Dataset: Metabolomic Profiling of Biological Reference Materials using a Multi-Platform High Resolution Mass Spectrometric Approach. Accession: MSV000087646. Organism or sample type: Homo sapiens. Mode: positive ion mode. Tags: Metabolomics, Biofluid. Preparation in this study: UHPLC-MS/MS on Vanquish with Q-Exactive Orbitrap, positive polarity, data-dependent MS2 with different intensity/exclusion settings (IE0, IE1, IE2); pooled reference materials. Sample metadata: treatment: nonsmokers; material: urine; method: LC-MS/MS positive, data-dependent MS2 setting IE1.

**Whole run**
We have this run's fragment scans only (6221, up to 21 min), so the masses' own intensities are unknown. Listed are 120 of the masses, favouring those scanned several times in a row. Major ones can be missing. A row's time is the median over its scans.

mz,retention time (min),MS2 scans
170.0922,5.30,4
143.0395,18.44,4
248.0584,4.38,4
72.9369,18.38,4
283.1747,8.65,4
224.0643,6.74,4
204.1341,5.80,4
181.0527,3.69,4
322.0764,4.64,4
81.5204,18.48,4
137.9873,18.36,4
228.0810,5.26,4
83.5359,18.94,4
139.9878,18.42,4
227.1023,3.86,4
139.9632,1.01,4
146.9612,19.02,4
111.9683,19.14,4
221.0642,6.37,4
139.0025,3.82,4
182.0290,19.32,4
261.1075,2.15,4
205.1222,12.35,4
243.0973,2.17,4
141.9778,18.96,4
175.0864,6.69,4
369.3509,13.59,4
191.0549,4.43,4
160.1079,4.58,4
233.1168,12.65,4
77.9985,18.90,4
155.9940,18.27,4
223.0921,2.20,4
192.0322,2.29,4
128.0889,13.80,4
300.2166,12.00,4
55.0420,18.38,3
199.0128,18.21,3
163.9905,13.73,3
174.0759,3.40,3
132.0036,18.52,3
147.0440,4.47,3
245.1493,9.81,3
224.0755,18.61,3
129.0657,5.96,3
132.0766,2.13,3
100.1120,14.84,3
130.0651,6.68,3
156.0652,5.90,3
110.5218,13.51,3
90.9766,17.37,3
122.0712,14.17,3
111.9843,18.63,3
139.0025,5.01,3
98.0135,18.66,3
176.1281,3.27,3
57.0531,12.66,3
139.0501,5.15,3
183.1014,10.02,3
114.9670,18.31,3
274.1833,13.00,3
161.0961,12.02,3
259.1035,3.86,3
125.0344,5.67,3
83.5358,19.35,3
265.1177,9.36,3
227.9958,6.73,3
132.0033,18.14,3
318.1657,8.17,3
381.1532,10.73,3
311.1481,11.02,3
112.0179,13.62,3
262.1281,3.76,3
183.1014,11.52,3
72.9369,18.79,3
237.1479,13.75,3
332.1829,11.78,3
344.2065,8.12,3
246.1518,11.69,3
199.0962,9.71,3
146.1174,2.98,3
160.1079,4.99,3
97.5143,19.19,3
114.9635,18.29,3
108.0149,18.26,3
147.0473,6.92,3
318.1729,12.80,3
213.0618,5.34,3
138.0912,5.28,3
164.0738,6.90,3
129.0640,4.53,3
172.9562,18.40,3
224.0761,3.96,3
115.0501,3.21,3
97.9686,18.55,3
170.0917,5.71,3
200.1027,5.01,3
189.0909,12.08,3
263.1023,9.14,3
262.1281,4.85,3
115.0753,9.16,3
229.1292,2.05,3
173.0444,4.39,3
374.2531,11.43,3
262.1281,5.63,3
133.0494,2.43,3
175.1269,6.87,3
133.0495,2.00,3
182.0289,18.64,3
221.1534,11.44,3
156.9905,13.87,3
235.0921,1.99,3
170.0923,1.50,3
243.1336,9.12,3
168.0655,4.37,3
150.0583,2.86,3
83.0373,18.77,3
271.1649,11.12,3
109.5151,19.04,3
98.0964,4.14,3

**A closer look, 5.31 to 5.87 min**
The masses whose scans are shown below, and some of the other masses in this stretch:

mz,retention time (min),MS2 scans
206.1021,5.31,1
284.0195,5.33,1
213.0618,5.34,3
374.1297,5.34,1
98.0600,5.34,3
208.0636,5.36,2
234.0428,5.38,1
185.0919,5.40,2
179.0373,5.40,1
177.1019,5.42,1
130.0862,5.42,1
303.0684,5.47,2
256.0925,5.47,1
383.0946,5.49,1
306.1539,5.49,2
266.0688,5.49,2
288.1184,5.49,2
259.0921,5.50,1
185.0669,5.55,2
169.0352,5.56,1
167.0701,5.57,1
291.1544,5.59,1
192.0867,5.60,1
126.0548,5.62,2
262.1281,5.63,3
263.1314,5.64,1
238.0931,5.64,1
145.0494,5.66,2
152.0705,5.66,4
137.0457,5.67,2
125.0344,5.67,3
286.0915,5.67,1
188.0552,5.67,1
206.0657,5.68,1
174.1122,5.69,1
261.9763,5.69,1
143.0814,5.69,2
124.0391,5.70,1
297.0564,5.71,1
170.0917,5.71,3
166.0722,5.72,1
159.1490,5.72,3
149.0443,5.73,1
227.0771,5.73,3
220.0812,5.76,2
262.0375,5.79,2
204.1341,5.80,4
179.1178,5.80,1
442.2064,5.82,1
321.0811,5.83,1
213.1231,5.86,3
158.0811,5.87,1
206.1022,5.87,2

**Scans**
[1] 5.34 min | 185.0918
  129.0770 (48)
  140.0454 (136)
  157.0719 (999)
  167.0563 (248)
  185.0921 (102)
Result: Ion formula probably C8H13N2O3+.

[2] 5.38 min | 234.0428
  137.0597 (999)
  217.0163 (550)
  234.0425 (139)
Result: Ion formula C8H12NO5S+; adduct and structure open.
Assigned peaks:
- 137.0597: C8H9O2+ loss of H3NO3S
- 217.0163: C8H9O5S+ loss of NH3
- 234.0425: C8H12NO5S+ (precursor)

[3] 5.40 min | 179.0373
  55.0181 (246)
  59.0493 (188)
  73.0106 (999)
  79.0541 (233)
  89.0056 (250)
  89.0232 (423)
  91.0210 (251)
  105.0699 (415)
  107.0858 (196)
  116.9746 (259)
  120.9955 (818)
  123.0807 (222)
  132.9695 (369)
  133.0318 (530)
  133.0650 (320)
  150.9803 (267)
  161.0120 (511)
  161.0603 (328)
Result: Ion formula probably C6H11O4S+.
Assigned peaks:
- 55.0181: C3H3O+
- 59.0493: C3H7O+
- 73.0106: C3H5S+
- 79.0541: C6H7+
- 89.0056: C3H5OS+ loss of C3H6O3
- 89.0232: C3H5O3+ loss of C3H6OS
- 91.0210: C3H7OS+ loss of C3H4O3
- 120.9955: C3H5O3S+ loss of C3H6O
- 133.0318: C5H9O2S+ loss of CH2O2

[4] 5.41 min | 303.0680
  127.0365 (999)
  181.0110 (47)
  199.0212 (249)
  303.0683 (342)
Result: Ion C10H16NaO9+, likely [M+Na]+ of C10H16O9; structure open.
Assigned peaks:
- 127.0365: C4H8NaO3+
- 181.0110: C6H6NaO5+
- 199.0212: C6H8NaO6+
- 303.0683: C10H16NaO9+ (precursor)
Candidates for C10H16O9 [M+Na]+, with the chance of each:
- CC(COC1OC(C(=O)O)C(O)C(O)C1O)C(=O)O, p=13%
- CC(CC(=O)O)OC1OC(C(=O)O)C(O)C(O)C1O, p=10%
- O=C(O)CCCOC1OC(C(=O)O)C(O)C(O)C1O, p=5%
- other, p=72%

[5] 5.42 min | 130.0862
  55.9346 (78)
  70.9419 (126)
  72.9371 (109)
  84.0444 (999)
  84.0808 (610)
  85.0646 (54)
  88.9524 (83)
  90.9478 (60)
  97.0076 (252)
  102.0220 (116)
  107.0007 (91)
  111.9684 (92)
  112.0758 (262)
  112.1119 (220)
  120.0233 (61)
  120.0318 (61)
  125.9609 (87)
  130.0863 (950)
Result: Ion formula C6H12NO2+; adduct and structure open. Class: Carboxylic acids and derivatives.
Assigned peaks:
- 84.0444: C4H6NO+ loss of C2H6O
- 84.0808: C5H10N+ loss of CH2O2
- 85.0646: C5H9O+ loss of CH3NO
- 112.0758: C6H10NO+ loss of H2O
- 130.0863: C6H12NO2+ (precursor)

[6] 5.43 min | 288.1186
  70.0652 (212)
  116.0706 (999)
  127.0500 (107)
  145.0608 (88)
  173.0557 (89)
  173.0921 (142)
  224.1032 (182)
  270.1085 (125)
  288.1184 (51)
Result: Ion C11H18N3O6+, likely [M+H]+ of C11H17N3O6; structure open.
Assigned peaks:
- 70.0652: C4H8N+
- 116.0706: C5H10NO2+
- 127.0500: C5H7N2O2+
- 145.0608: C5H9N2O3+
- 173.0557: C6H9N2O4+
- 173.0921: C7H13N2O3+
- 224.1032: C10H14N3O3+ loss of CH2O2 + H2O
- 270.1085: C11H16N3O5+ loss of H2O
- 288.1184: C11H18N3O6+ (precursor)
Candidates for C11H17N3O6 [M+H]+, with the chance of each:
- Asp-Gly-Pro, NC(CC(=O)O)C(=O)NCC(=O)N1CCCC1C(=O)O, p=27%
- NC(CC(=O)NCC(=O)N1CCCC1C(=O)O)C(=O)O (in silico), p=9%
- other, p=64%

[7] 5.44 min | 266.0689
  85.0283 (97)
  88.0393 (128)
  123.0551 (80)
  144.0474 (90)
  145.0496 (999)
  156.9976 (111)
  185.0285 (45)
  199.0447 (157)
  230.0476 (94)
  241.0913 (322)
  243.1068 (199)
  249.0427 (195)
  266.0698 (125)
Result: Ion C9H16NO6S+, likely [M+H]+ of C9H15NO6S; structure open. Class: Carboxylic acids and derivatives.
Assigned peaks:
- 85.0283: C4H5O2+
- 88.0393: C3H6NO2+
- 144.0474: C6H10NOS+
- 145.0496: C6H9O4+
- 230.0476: C9H12NO4S+ loss of 2 H2O
- 249.0427: C9H13O6S+ loss of NH3
- 266.0698: C9H16NO6S+ (precursor)
Candidates for C9H15NO6S [M+H]+, with the chance of each:
- NC(CSC(CCC(=O)O)CC(=O)O)C(=O)O (in silico), p=12%
- NC(CSCC(CCC(=O)O)C(=O)O)C(=O)O (in silico), p=3%
- other, p=85%

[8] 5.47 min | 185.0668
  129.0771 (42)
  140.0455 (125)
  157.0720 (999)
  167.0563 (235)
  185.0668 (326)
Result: Ion formula C6H9N4O3+; adduct and structure open.
Assigned peaks:
- 129.0771: C4H9N4O+ loss of C2O2
- 140.0455: C5H6N3O2+ loss of CH3NO
- 157.0720: C5H9N4O2+ loss of CO
- 167.0563: C6H7N4O2+ loss of H2O
- 185.0668: C6H9N4O3+ (precursor)

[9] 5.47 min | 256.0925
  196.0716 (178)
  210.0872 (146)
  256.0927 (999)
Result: Ion C10H14N3O5+, likely [M+H]+ of C10H13N3O5; structure open.
Assigned peaks:
- 196.0716: C8H10N3O3+ loss of C2H4O2
- 210.0872: C9H12N3O3+ loss of CH2O2
- 256.0927: C10H14N3O5+ (precursor)

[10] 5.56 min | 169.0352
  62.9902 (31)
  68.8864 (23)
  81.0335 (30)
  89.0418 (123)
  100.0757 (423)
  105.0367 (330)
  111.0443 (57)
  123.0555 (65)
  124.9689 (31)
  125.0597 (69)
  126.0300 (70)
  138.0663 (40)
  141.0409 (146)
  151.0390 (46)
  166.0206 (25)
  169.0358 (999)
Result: Ion formula probably C5H5N4O3+. This spectrum alone may not be enough to confirm it.

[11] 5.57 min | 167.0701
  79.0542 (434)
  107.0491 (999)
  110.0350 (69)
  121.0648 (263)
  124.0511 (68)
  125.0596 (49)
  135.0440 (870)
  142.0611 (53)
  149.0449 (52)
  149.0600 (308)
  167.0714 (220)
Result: Ion formula C9H11O3+; adduct and structure open.
Assigned peaks:
- 79.0542: C6H7+ loss of C3H4O3
- 107.0491: C7H7O+ loss of C2H4O2
- 121.0648: C8H9O+ loss of CH2O2
- 125.0596: C7H9O2+ loss of C2H2O
- 135.0440: C8H7O2+ loss of CH4O
- 149.0600: C9H9O2+ loss of H2O
- 167.0714: C9H11O3+ (precursor)
Candidates, with the chance of each:
- COC(C(=O)O)c1ccccc1 as [M+H]+, p=20%
- Vanylglycol, COc1cc(C(O)CO)ccc1O as [M+H-H2O]+, p=5%
- other, p=75%

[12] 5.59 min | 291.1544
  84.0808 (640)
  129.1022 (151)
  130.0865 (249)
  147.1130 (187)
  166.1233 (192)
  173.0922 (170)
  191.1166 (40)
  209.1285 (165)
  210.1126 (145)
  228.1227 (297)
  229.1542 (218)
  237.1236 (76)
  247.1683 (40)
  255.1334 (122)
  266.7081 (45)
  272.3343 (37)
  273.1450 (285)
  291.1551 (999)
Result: Ion C12H23N2O6+, likely [M+H]+ of C12H22N2O6; structure open.
Assigned peaks:
- 84.0808: C5H10N+
- 129.1022: C6H13N2O+
- 130.0865: C6H12NO2+
- 147.1130: C6H15N2O2+
- 166.1233: C10H16NO+
- 173.0922: C7H13N2O3+
- 209.1285: C11H17N2O2+
- 210.1126: C11H16NO3+
- 228.1227: C11H18NO4+ loss of CH5NO2
- 229.1542: C11H21N2O3+ loss of CH2O3
- 237.1236: C12H17N2O3+ loss of 3 H2O
- 255.1334: C12H19N2O4+ loss of 2 H2O
- 273.1450: C12H21N2O5+ loss of H2O
- 291.1551: C12H23N2O6+ (precursor)
Candidates for C12H22N2O6 [M+H]+, with the chance of each:
- CC(O)(CC(=O)O)CC(=O)NCCCCC(N)C(=O)O (in silico), p=16%
- CC(O)(CC(=O)O)CC(=O)NC(CCCCN)C(=O)O, p=10%
- other, p=74%

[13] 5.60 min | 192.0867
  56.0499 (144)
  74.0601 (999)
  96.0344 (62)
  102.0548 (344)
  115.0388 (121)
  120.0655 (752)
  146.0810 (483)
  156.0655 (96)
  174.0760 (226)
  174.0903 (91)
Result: Level 3: related to the [M+H]+ ion of 2 -(Butylamido)-4-hydroxybutanoic acid, CCCC(=O)NC(CCO)C(=O)O, with +O -CH2 (+1.9793 Da). So [M+H]+ of C7H13NO5. The formula is firmer than the structure.
Assigned peaks:
- 56.0499: C3H6N+
- 74.0601: C3H8NO+
- 102.0548: C4H8NO2+ loss of C3H6O3
- 120.0655: C4H10NO3+ loss of C3H4O2
- 146.0810: C6H12NO3+ loss of CH2O2
- 156.0655: C7H10NO3+ loss of 2 H2O
- 174.0760: C7H12NO4+ loss of H2O

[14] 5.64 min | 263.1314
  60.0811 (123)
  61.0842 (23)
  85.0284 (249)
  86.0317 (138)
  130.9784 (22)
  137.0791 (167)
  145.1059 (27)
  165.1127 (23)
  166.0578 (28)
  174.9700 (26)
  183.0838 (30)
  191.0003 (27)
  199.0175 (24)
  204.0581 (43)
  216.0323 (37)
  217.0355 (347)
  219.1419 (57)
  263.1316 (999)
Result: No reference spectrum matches. Formula: undetermined. Mass differences fit CO2 to 219.1419, C3H9N to 204.0581. Small ions: 85.0284 C4H5O2+, 60.0811 C3H10N+. Often a marker: 85.0284 (the acylcarnitine marker); isomers are possible.

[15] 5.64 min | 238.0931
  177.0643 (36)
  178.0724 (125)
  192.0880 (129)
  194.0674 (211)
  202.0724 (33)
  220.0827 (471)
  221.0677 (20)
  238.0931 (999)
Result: Neutral formula C9H11N5O3 ([M+H]+); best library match Biopterin, SMILES CC(O)C(O)c1cnc2[nH]c(N)nc(=O)c2n1. A positional isomer or stereoisomer could give the same spectrum.
Assigned peaks:
- 178.0724: C7H8N5O+ loss of C2H4O2
- 192.0880: C8H10N5O+ loss of CH2O2
- 194.0674: C7H8N5O2+ loss of C2H4O
- 202.0724: C9H8N5O+ loss of 2 H2O
- 220.0827: C9H10N5O2+ loss of H2O
- 221.0677: C9H9N4O3+ loss of NH3
- 238.0931: C9H12N5O3+ (precursor)

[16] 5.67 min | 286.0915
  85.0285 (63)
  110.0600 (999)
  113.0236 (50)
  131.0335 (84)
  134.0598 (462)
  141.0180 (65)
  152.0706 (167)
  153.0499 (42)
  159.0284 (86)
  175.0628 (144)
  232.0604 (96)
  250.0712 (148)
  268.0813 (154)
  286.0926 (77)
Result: Ion C12H16NO7+, likely [M+H]+ of C12H15NO7; structure open.
Assigned peaks:
- 85.0285: C4H5O2+
- 110.0600: C6H8NO+
- 113.0236: C5H5O3+
- 131.0335: C5H7O4+
- 134.0598: C8H8NO+
- 141.0180: C6H5O4+
- 152.0706: C8H10NO2+
- 159.0284: C6H7O5+
- 175.0628: C10H9NO2+•
- 232.0604: C12H10NO4+ loss of 3 H2O
- 250.0712: C12H12NO5+ loss of 2 H2O
- 268.0813: C12H14NO6+ loss of H2O
- 286.0926: C12H16NO7+ (precursor)
Candidates for C12H15NO7 [M+H]+, with the chance of each:
- Nc1ccc(OC2OC(C(=O)O)C(O)C(O)C2O)cc1, p=24%
- Nc1ccccc1OC1OC(C(=O)O)C(O)C(O)C1O, p=14%
- 6-(3-aminophenoxy)-3,4,5-trihydroxyoxane-2-carboxylic acid, Nc1cccc(OC2OC(C(=O)O)C(O)C(O)C2O)c1, p=4%
- other, p=58%

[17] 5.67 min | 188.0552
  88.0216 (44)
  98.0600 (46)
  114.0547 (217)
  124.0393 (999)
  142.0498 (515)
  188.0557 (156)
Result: Ion formula C7H10NO5+; adduct and structure open.
Assigned peaks:
- 98.0600: C5H8NO+ loss of C2H2O4
- 114.0547: C5H8NO2+ loss of C2H2O3
- 124.0393: C6H6NO2+ loss of CH2O2 + H2O
- 142.0498: C6H8NO3+ loss of CH2O2
- 188.0557: C7H10NO5+ (precursor)

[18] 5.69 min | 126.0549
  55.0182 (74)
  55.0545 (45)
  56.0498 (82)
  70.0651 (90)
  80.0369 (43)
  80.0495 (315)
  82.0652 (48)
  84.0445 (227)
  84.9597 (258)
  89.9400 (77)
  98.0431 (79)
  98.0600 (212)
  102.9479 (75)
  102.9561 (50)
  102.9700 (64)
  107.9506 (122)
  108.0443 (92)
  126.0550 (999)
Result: Ion formula C6H8NO2+; adduct and structure open.
Assigned peaks:
- 55.0182: C3H3O+ loss of C3H5NO
- 55.0545: C4H7+ loss of C2HNO2
- 56.0498: C3H6N+ loss of C3H2O2
- 70.0651: C4H8N+ loss of C2O2
- 80.0495: C5H6N+ loss of CH2O2
- 82.0652: C5H8N+ loss of CO2
- 84.0445: C4H6NO+ loss of C2H2O
- 98.0600: C5H8NO+ loss of CO
- 108.0443: C6H6NO+ loss of H2O
- 126.0550: C6H8NO2+ (precursor)

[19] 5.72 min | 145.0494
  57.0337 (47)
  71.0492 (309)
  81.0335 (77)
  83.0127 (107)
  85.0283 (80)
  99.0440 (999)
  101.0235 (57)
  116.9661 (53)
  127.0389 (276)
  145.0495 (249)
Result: Ion formula C6H9O4+; adduct and structure open.
Assigned peaks:
- 57.0337: C3H5O+ loss of C3H4O3
- 71.0492: C4H7O+ loss of C2H2O3
- 81.0335: C5H5O+ loss of CH2O2 + H2O
- 83.0127: C4H3O2+ loss of C2H6O2
- 85.0283: C4H5O2+ loss of C2H4O2
- 99.0440: C5H7O2+ loss of CH2O2
- 101.0235: C4H5O3+ loss of C2H4O
- 127.0389: C6H7O3+ loss of H2O
- 145.0495: C6H9O4+ (precursor)

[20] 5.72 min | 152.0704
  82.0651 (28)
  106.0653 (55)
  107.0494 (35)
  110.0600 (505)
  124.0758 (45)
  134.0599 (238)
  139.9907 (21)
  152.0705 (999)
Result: Ion formula C8H10NO2+; adduct and structure open.
Assigned peaks:
- 82.0651: C5H8N+ loss of C3H2O2
- 106.0653: C7H8N+ loss of CH2O2
- 107.0494: C7H7O+ loss of CH3NO
- 110.0600: C6H8NO+ loss of C2H2O
- 124.0758: C7H10NO+ loss of CO
- 134.0599: C8H8NO+ loss of H2O
- 152.0705: C8H10NO2+ (precursor)

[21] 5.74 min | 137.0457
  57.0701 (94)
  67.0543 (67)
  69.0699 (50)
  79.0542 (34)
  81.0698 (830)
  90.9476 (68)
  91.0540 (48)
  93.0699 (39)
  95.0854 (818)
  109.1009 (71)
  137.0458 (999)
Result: Ion C5H5N4O+, likely [M+H]+ of C5H4N4O; structure open. Much of the strong signal is not assigned to this ion.

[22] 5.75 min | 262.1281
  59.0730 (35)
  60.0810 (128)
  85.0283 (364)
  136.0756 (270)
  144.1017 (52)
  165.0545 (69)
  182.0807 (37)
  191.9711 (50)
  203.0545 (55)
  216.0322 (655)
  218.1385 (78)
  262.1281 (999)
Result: Ion formula C11H20NO6+; adduct and structure open.
Assigned peaks:
- 60.0810: C3H10N+
- 85.0283: C4H5O2+
- 136.0756: C8H10NO+
- 144.1017: C7H14NO2+
- 165.0545: C9H9O3+
- 182.0807: C9H12NO3+
- 203.0545: C8H11O6+ loss of C3H9N
- 218.1385: C10H20NO4+ loss of CO2
- 262.1281: C11H20NO6+ (precursor)

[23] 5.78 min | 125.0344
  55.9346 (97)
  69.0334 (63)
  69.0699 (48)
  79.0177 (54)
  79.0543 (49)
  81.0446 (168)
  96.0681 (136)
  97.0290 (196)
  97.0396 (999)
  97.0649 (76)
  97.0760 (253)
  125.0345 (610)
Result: Tentatively Pyrazinoic acid, O=C(O)c1cnccn1 (C5H4N2O2, [M+H]+).
Assigned peaks:
- 69.0334: C4H5O+ loss of CN2O
- 81.0446: C4H5N2+ loss of CO2
- 97.0396: C4H5N2O+ loss of CO
- 125.0345: C5H5N2O2+ (precursor)
Candidates for C5H4N2O2 [M+H]+, with the chance of each:
- Pyrazinoic acid, O=C(O)c1cnccn1, p=70%
- 7-hydroxy-1,4-diazepin-5-one, O=c1cc(O)nccn1, p=7%
- 1,6-dihydrofuro[3,4-d]imidazol-4-one, O=C1OCc2[nH]cnc21, p=4%
- other, p=19%

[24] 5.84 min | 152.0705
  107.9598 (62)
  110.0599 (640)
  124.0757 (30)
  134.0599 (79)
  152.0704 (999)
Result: Likely Acetaminophen, CC(=O)Nc1ccc(O)cc1 (C8H9NO2, [M+H]+).
Assigned peaks:
- 110.0599: C6H8NO+ loss of C2H2O
- 124.0757: C7H10NO+ loss of CO
- 134.0599: C8H8NO+ loss of H2O
- 152.0704: C8H10NO2+ (precursor)
Candidates for C8H9NO2 [M+H]+, with the chance of each:
- Acetaminophen, CC(=O)Nc1ccc(O)cc1, p=72%
- other, p=28%

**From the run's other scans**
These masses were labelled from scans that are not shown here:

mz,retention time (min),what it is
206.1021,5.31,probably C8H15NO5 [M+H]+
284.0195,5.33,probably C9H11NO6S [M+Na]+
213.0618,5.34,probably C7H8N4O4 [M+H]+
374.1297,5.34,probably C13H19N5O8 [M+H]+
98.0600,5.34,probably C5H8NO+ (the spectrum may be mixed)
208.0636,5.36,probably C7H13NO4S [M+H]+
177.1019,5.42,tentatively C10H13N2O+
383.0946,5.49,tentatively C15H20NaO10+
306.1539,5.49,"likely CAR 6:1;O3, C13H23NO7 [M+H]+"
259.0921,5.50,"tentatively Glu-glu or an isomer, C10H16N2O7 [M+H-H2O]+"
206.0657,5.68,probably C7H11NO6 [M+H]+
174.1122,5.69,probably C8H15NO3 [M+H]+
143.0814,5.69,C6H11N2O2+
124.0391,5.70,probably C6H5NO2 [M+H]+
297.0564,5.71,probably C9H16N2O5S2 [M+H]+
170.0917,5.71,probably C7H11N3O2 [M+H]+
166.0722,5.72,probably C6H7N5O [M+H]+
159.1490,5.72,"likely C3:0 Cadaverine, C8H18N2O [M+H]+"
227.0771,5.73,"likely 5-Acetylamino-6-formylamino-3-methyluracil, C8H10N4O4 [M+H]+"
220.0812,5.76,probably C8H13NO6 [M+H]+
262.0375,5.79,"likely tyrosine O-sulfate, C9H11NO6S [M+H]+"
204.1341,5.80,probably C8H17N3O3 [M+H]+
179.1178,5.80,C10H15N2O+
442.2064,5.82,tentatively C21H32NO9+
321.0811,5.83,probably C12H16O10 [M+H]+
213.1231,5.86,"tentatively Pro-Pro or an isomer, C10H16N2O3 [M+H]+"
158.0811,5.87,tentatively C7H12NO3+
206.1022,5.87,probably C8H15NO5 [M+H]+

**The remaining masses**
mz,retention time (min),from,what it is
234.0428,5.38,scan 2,C8H12NO5S+
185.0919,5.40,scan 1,tentatively C8H13N2O3+
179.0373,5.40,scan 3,tentatively C6H11O4S+
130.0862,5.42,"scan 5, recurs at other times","C6H12NO2+ (perhaps background, or a peak's tail)"
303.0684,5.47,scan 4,probably C10H16O9 [M+Na]+
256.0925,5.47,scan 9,probably C10H13N3O5 [M+H]+
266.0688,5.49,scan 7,probably C9H15NO6S [M+H]+
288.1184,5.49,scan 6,probably C11H17N3O6 [M+H]+
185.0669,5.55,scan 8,C6H9N4O3+
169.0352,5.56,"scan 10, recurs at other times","tentatively C5H5N4O3+ (perhaps background, or a peak's tail)"
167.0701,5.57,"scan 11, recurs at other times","C9H11O3+ (perhaps background, or a peak's tail)"
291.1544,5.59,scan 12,probably C12H22N2O6 [M+H]+
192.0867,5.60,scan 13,probably C7H13NO5 [M+H]+
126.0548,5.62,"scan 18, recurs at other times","C6H8NO2+ (perhaps background, or a peak's tail)"
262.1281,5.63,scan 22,C11H20NO6+
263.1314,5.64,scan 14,unknown
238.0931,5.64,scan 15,"putatively Biopterin, C9H11N5O3 [M+H]+"
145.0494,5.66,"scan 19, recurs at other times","C6H9O4+ (perhaps background, or a peak's tail)"
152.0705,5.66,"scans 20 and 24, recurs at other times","likely Acetaminophen, C8H9NO2 [M+H]+ (perhaps background, or a peak's tail)"
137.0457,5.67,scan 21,probably C5H4N4O [M+H]+ (the spectrum may be mixed)
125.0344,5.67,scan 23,"tentatively Pyrazinoic acid, C5H4N2O2 [M+H]+"
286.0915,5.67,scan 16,probably C12H15NO7 [M+H]+
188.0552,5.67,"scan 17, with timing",probably [M+H-H2O]+ of the molecule that gives 206.0657 (C7H11NO6)
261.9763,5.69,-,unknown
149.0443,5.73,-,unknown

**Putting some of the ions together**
- At 5.68 min, 2 masses probably come from one molecule, C7H11NO6: 206.0657 [M+H]+ and 188.0552 [M+H-H2O]+.